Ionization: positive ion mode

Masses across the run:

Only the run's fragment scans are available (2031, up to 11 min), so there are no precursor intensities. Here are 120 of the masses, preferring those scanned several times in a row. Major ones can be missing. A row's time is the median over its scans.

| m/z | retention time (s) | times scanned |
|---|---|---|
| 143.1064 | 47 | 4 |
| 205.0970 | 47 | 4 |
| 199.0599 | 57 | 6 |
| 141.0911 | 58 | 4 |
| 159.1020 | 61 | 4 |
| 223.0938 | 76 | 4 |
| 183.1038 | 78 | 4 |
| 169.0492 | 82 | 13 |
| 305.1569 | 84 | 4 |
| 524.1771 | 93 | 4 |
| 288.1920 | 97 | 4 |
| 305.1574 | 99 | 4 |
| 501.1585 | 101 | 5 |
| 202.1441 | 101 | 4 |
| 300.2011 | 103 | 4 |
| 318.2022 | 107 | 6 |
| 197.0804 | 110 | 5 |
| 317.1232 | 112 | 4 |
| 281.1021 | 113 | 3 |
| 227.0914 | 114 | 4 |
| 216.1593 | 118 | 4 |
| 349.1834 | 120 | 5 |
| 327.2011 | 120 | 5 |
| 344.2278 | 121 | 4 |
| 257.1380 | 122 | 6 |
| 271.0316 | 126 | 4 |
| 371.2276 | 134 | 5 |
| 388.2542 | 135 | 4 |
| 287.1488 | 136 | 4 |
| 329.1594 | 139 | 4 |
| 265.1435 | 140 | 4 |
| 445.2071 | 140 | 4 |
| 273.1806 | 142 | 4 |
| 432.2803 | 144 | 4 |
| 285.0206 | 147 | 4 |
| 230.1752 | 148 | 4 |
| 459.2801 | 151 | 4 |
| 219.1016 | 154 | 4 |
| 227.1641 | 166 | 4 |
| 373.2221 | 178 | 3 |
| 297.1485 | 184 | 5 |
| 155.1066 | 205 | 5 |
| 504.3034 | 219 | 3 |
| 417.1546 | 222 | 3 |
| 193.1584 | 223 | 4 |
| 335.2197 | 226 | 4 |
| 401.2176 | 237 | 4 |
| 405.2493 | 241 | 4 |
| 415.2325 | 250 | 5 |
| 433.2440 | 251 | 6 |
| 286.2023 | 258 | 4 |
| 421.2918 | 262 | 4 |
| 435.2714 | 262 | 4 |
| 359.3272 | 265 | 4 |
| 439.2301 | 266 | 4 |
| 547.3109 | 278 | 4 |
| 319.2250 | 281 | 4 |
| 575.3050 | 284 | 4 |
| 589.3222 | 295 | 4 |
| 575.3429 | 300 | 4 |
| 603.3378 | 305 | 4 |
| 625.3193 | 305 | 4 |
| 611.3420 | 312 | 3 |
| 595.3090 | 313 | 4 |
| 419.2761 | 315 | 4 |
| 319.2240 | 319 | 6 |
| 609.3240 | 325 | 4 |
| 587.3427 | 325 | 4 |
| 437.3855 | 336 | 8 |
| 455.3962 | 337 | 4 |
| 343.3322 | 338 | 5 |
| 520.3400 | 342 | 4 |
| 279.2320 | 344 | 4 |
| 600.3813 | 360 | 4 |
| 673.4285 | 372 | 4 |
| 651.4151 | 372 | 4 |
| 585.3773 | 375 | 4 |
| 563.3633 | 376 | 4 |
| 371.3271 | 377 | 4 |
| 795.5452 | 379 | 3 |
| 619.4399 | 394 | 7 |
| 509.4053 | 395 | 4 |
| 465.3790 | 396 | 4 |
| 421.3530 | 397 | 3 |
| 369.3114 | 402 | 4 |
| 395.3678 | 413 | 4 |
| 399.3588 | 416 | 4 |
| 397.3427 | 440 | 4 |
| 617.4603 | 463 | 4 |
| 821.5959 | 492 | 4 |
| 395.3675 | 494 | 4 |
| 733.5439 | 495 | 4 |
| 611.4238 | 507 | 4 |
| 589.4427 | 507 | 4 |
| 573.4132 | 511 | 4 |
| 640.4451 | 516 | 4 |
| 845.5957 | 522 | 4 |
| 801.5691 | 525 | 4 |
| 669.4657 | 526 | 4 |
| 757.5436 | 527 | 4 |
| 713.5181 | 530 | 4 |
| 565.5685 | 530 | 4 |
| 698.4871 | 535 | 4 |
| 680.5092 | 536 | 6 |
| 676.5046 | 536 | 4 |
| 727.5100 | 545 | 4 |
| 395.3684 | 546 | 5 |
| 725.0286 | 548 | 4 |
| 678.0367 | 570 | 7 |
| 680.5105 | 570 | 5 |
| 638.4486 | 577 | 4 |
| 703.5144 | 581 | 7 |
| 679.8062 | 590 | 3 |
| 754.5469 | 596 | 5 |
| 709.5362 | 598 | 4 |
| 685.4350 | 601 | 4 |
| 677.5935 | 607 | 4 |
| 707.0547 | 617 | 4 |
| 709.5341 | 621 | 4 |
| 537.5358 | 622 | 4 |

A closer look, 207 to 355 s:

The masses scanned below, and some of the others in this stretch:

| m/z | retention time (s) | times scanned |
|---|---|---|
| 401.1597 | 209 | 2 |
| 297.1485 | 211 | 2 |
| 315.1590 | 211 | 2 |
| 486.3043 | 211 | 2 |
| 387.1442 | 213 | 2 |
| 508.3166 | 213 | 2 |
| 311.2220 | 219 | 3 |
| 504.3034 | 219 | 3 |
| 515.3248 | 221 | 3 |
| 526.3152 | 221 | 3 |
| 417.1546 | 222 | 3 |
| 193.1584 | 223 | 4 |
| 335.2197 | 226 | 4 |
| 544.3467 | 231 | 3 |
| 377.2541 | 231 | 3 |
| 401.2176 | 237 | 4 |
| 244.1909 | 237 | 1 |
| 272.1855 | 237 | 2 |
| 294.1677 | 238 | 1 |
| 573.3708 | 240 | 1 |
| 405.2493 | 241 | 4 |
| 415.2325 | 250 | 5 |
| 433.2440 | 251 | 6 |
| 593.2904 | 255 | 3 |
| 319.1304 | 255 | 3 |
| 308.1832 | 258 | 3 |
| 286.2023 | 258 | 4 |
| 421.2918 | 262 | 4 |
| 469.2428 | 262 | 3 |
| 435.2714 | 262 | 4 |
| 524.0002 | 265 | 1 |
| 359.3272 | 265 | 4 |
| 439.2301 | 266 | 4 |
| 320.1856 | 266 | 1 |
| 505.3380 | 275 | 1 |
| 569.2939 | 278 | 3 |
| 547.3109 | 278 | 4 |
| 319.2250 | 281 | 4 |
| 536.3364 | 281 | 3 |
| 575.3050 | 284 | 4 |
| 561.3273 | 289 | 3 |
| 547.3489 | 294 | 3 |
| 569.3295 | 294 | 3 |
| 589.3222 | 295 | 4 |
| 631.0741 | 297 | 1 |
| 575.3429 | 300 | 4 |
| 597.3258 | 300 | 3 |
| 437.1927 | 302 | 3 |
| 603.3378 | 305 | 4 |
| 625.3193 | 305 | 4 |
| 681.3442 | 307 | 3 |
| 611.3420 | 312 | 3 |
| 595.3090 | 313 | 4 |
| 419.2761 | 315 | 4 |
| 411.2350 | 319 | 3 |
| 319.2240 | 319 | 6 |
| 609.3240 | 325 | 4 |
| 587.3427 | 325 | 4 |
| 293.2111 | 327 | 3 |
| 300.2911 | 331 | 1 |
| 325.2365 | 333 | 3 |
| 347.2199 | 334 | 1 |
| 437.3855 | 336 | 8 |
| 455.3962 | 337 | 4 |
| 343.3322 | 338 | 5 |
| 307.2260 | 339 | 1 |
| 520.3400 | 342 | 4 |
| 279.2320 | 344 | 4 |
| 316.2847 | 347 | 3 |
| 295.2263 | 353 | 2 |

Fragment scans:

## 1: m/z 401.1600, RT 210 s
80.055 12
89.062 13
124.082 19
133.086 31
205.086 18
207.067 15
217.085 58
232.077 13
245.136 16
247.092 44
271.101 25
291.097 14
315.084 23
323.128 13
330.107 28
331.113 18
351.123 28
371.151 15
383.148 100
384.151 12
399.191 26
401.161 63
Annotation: Composition C22H25O7+; not identified further.

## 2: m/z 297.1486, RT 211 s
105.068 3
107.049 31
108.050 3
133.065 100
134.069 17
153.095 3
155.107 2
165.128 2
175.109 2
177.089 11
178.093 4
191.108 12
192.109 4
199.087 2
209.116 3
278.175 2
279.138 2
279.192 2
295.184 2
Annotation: Ion C19H21O3+, likely [M+H]+ of C19H20O3; structure open. This scan alone may not settle the call. Estimated probability 0.76.
Assigned peaks: 107.049 C7H7O+; 133.065 C9H9O+

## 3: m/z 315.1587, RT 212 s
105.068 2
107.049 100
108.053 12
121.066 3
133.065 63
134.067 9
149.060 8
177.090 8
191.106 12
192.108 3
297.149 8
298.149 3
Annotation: Formula C19H22O4, ion [M+H]+. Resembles Platyphyllonol (O=C(CCc1ccc(O)cc1)CC(O)CCc1ccc(O)cc1) but not peak for peak; possibly an isomer.
Assigned peaks: 107.049 C7H7O+; 121.066 C8H9O+; 133.065 C9H9O+

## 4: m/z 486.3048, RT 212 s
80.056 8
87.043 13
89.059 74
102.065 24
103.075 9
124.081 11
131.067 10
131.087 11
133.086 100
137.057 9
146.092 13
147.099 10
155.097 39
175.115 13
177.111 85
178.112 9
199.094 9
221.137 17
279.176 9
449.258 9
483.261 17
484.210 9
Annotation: Ion formula probably C25H44NO8+. This scan alone may not settle the call. Estimated probability 0.88.
Assigned peaks: 89.059 C4H9O2+; 103.075 C5H11O2+; 133.086 C6H13O3+; 177.111 C8H17O4+; 221.137 C10H21O5+

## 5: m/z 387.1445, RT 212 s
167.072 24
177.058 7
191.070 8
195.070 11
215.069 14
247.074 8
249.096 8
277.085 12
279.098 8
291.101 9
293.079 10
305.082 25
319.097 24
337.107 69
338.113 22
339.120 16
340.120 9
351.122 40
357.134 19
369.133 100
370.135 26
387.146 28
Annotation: Ion C21H23O7+, likely [M+H]+ of C21H22O7; structure open. Estimated probability 0.84.
Structure candidates for C21H22O7 [M+H]+, most likely first: COc1cc(C2Oc3c(OC)cc(C=CC=O)cc3C2CO)cc(OC)c1O (35%); other (65%)
Assigned peaks: 191.070 C11H11O3+; 215.069 C13H11O3+; 249.096 C10H17O7+; 277.085 C18H13O3+; 291.101 C19H15O3+; 319.097 C20H15O4+; 337.107 C20H17O5+; 351.122 C21H19O5+ (loss of 2 H2O); 357.134 C20H21O6+ (loss of CH2O); 369.133 C21H21O6+ (loss of H2O); 387.146 precursor

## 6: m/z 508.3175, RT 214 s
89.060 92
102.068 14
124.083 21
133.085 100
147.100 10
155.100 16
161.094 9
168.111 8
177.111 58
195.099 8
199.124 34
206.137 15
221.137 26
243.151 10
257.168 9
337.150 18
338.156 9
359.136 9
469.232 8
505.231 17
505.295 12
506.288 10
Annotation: Small ions: 89.060 C4H9O2+. Often a marker: 89.060 (polyethylene glycol unit); isomers are possible. Formula: undetermined. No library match.

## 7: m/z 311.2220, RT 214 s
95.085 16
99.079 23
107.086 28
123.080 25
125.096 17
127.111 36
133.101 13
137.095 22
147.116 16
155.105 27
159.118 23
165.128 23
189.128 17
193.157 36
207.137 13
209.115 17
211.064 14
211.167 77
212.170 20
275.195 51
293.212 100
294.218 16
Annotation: Composition C18H31O4+; not identified further. This scan alone may not settle the call.

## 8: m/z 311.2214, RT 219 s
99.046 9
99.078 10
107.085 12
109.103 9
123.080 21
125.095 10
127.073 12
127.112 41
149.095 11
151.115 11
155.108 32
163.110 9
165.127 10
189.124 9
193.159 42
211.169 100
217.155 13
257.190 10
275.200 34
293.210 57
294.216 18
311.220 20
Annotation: Composition C18H31O4+; not identified further. Estimated probability 0.99.
Assigned peaks: 107.085 C8H11+; 123.080 C8H11O+; 125.095 C8H13O+; 127.112 C8H15O+; 165.127 C11H17O+; 193.159 C13H21O+; 211.169 C13H23O2+; 257.190 C18H25O+ (loss of 3 H2O); 275.200 C18H27O2+ (loss of 2 H2O); 293.210 C18H29O3+ (loss of H2O); 311.220 precursor

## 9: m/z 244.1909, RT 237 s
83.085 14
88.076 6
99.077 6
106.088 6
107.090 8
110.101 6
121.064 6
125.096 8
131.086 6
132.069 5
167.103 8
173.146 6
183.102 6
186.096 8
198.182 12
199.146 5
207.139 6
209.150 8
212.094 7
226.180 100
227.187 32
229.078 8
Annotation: Composition C13H26NO3+; not identified further. Estimated probability 0.99.
Assigned peaks: 83.085 C6H11+; 88.076 C4H10NO+; 121.064 C8H9O+; 125.096 C8H13O+; 131.086 C10H11+; 226.180 C13H24NO2+ (loss of H2O)

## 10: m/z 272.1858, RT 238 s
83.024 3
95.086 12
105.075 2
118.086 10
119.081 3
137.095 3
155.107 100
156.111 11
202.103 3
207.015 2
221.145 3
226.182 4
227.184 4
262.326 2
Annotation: Ion C14H26NO4+, likely [M+H]+ of C14H25NO4; structure open. Estimated probability 0.93. Likely class: Carboxylic acids and derivatives.
Assigned peaks: 95.086 C7H11+; 118.086 C5H12NO2+; 155.107 C9H15O2+

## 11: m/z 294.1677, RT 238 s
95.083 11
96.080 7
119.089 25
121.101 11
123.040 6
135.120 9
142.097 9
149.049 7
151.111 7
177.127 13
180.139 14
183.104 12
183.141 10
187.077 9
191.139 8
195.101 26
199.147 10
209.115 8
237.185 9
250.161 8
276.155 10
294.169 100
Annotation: Appears at about the same time as scan 10, and together they fit one molecule, C14H25NO4, as [M+H]+ there and [M+Na]+ here. That would make the ion C14H25NNaO4+.
Assigned peaks: 96.080 C6H10N+; 121.101 C9H13+; 151.111 C10H15O+; 177.127 C12H17O+; 180.139 C11H18NO+; 195.101 C11H15O3+; 209.115 C10H18NaO3+ (loss of C4H7NO); 276.155 C14H23NNaO3+ (loss of H2O); 294.169 precursor

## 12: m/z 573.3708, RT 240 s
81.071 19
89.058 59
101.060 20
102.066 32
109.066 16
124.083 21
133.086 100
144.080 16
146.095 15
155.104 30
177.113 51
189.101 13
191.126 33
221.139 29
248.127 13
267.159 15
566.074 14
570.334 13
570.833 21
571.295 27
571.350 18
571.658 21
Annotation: Small ions: 133.086 C6H13O3+, 101.060 C5H9O2+. Often a marker: 133.086 (polyethylene glycol unit); isomers are possible. Formula: undetermined. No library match.

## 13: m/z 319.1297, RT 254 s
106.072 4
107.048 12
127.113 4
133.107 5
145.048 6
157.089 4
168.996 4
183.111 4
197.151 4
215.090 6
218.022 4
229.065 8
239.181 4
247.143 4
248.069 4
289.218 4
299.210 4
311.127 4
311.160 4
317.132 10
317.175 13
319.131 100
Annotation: Composition C19H20NaO3+; not identified further. Another ion of the same compound would help confirm this.

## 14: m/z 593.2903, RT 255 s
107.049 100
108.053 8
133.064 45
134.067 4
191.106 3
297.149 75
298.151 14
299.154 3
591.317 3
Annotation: Composition C38H41O6+; not identified further. Estimated probability 0.96.
Assigned peaks: 107.049 C7H7O+; 133.064 C9H9O+; 297.149 C19H21O3+

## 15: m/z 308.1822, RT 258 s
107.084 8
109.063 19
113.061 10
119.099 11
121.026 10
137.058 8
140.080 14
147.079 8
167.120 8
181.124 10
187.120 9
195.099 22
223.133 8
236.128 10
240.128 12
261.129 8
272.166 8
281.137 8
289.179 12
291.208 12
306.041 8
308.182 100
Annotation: Ion formula probably C15H27NNaO4+. Another ion of the same compound would help confirm this.

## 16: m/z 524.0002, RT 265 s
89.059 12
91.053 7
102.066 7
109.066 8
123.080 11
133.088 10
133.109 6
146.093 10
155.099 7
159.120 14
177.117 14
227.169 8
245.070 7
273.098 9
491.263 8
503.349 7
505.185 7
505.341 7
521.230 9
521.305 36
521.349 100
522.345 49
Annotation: Small ions: 89.059 C4H9O2+. Formula: undetermined. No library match.

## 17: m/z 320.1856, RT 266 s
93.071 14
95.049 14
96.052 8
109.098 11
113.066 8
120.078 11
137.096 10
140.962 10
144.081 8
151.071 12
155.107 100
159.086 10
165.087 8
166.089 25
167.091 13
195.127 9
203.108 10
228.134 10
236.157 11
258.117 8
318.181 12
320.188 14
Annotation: Composition C18H26NO4+; not identified further. Estimated probability 0.94.
Assigned peaks: 95.049 C6H7O+; 137.096 C9H13O+; 144.081 C10H10N+; 155.107 C9H15O2+; 320.188 precursor

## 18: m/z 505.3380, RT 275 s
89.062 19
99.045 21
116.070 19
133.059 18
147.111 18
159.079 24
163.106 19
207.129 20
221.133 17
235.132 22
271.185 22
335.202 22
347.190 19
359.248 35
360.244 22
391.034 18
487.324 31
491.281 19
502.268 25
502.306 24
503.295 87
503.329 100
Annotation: Small ions: 116.070 C5H10NO2+. Formula: undetermined. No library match.

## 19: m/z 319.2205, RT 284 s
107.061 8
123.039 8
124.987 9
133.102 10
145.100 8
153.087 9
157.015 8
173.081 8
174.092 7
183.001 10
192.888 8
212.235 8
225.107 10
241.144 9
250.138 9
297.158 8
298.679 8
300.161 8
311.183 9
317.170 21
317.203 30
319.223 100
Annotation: Small ions: 145.100 C11H13+, 133.102 C10H13+, 107.061 C6H7N2+. Formula: undetermined. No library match.

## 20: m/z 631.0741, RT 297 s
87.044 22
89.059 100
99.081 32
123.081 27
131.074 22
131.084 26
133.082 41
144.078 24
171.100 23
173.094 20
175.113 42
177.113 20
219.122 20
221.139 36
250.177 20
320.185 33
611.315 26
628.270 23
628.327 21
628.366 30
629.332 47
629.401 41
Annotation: Small ions: 123.081 C8H11O+, 99.081 C6H11O+, 89.059 C4H9O2+, 87.044 C4H7O2+. Often a marker: 89.059 (polyethylene glycol unit); isomers are possible. Formula: undetermined. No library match.

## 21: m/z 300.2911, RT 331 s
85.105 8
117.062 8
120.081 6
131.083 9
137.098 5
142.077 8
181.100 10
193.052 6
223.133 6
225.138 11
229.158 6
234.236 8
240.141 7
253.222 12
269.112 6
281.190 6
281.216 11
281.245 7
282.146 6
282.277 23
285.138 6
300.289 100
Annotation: Ion formula probably C18H38NO2+. This scan alone may not settle the call.

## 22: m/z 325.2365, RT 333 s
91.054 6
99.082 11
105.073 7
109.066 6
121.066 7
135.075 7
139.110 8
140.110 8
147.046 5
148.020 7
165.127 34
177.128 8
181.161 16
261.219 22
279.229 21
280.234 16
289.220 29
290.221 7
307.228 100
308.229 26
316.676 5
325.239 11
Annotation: Composition C19H33O4+; not identified further. This scan alone may not settle the call.

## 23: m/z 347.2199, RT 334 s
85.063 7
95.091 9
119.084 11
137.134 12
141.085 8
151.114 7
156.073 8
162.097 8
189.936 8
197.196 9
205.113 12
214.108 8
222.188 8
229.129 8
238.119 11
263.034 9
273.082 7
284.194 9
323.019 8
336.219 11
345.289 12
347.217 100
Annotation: Composition C19H32NaO4+; not identified further. Another ion of the same compound would help confirm this.

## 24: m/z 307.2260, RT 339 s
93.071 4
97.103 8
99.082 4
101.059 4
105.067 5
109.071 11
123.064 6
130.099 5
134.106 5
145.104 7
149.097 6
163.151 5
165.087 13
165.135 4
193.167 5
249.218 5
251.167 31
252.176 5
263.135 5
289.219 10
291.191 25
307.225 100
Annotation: Ion formula probably C19H31O3+.

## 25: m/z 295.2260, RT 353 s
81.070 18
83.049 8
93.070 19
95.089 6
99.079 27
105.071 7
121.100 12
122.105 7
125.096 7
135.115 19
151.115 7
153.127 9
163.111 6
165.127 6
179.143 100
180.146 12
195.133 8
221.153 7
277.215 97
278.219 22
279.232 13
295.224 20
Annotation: Tentative: FA 18:3;O (C18H30O3, [M+H]+).
Assigned peaks: 81.070 C6H9+; 93.070 C7H9+; 99.079 C6H11O+; 121.100 C9H13+; 153.127 C10H17O+; 179.143 C12H19O+; 221.153 C14H21O2+ (loss of C4H10O); 277.215 C18H29O2+ (loss of H2O); 295.224 precursor

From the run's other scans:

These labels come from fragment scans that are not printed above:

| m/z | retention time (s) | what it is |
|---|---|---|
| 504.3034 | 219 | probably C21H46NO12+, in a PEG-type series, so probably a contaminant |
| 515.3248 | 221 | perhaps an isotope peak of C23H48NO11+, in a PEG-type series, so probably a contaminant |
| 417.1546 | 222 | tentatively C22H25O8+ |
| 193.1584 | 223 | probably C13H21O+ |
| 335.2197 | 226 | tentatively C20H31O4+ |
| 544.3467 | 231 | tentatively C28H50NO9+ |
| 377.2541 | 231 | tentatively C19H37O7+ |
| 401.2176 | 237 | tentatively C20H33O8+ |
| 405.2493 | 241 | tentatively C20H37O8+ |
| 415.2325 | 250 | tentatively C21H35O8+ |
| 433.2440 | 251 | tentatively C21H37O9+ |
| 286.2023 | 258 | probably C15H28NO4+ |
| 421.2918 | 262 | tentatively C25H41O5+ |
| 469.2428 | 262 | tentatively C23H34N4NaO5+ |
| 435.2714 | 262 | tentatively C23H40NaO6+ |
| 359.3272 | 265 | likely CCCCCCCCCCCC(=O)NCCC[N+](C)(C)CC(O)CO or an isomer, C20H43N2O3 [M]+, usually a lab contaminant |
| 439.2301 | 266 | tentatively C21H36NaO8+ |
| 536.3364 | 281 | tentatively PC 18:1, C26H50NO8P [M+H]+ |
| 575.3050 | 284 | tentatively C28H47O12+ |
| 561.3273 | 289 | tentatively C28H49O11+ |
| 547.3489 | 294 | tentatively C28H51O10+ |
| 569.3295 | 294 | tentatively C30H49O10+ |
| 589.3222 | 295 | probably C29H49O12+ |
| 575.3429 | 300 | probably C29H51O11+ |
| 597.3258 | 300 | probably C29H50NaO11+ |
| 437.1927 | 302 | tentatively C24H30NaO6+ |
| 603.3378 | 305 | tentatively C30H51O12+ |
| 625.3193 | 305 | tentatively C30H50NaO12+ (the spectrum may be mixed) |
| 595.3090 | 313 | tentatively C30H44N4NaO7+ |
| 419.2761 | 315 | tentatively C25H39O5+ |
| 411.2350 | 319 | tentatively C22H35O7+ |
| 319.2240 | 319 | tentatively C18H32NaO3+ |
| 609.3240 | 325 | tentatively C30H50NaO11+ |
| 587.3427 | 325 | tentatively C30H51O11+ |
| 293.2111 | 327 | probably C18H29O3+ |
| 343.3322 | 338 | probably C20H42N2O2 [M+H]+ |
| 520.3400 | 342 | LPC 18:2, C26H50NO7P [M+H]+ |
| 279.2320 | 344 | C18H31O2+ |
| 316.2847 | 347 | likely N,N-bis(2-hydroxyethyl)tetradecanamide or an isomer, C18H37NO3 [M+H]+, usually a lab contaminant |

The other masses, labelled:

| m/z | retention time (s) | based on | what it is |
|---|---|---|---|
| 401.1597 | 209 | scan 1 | probably C22H25O7+ |
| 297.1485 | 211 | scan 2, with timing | probably [M+H-H2O]+ of the molecule that gives 315.1590 (tentatively Platyphyllonol or an isomer) |
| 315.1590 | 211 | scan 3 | tentatively Platyphyllonol or an isomer, C19H22O4 [M+H]+ |
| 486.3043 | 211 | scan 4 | tentatively C25H44NO8+, in a PEG-type series, so probably a contaminant |
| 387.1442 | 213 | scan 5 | probably C21H22O7 [M+H]+ |
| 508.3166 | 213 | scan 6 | unknown |
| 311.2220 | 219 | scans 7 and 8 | probably C18H31O4+ |
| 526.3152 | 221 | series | probably a PEG-type polymer or detergent, one of a series with steps of C2H4O |
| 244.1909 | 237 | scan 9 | C13H26NO3+ |
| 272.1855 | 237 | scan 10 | probably C14H25NO4 [M+H]+ |
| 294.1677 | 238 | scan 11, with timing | probably [M+Na]+ of the molecule that gives 272.1855 (C14H25NO4) |
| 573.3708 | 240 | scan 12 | unknown |
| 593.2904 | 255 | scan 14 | C38H41O6+ |
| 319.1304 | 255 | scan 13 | probably C19H20NaO3+ |
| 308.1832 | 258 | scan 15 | tentatively C15H27NNaO4+ |
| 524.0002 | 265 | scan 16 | unknown |
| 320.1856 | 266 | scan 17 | C18H26NO4+ |
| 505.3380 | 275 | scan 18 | unknown |
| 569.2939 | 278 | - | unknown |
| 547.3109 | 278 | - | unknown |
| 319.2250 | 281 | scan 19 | unknown |
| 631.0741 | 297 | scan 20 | unknown |
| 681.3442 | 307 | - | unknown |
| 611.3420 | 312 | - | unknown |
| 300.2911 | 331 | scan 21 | tentatively C18H38NO2+ |
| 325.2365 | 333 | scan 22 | probably C19H33O4+ |
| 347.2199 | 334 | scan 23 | probably C19H32NaO4+ |
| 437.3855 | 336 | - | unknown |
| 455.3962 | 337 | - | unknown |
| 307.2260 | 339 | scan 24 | tentatively C19H31O3+ |
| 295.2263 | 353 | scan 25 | tentatively FA 18:3;O or an isomer, C18H30O3 [M+H]+ |

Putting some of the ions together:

- At 211 s, 2 masses probably come from one molecule, tentatively Platyphyllonol or an isomer (C19H22O4): 315.1590 [M+H]+ and 297.1485 [M+H-H2O]+.
- At 237 s, 2 masses probably come from one molecule, C14H25NO4: 272.1855 [M+H]+ and 294.1677 [M+Na]+.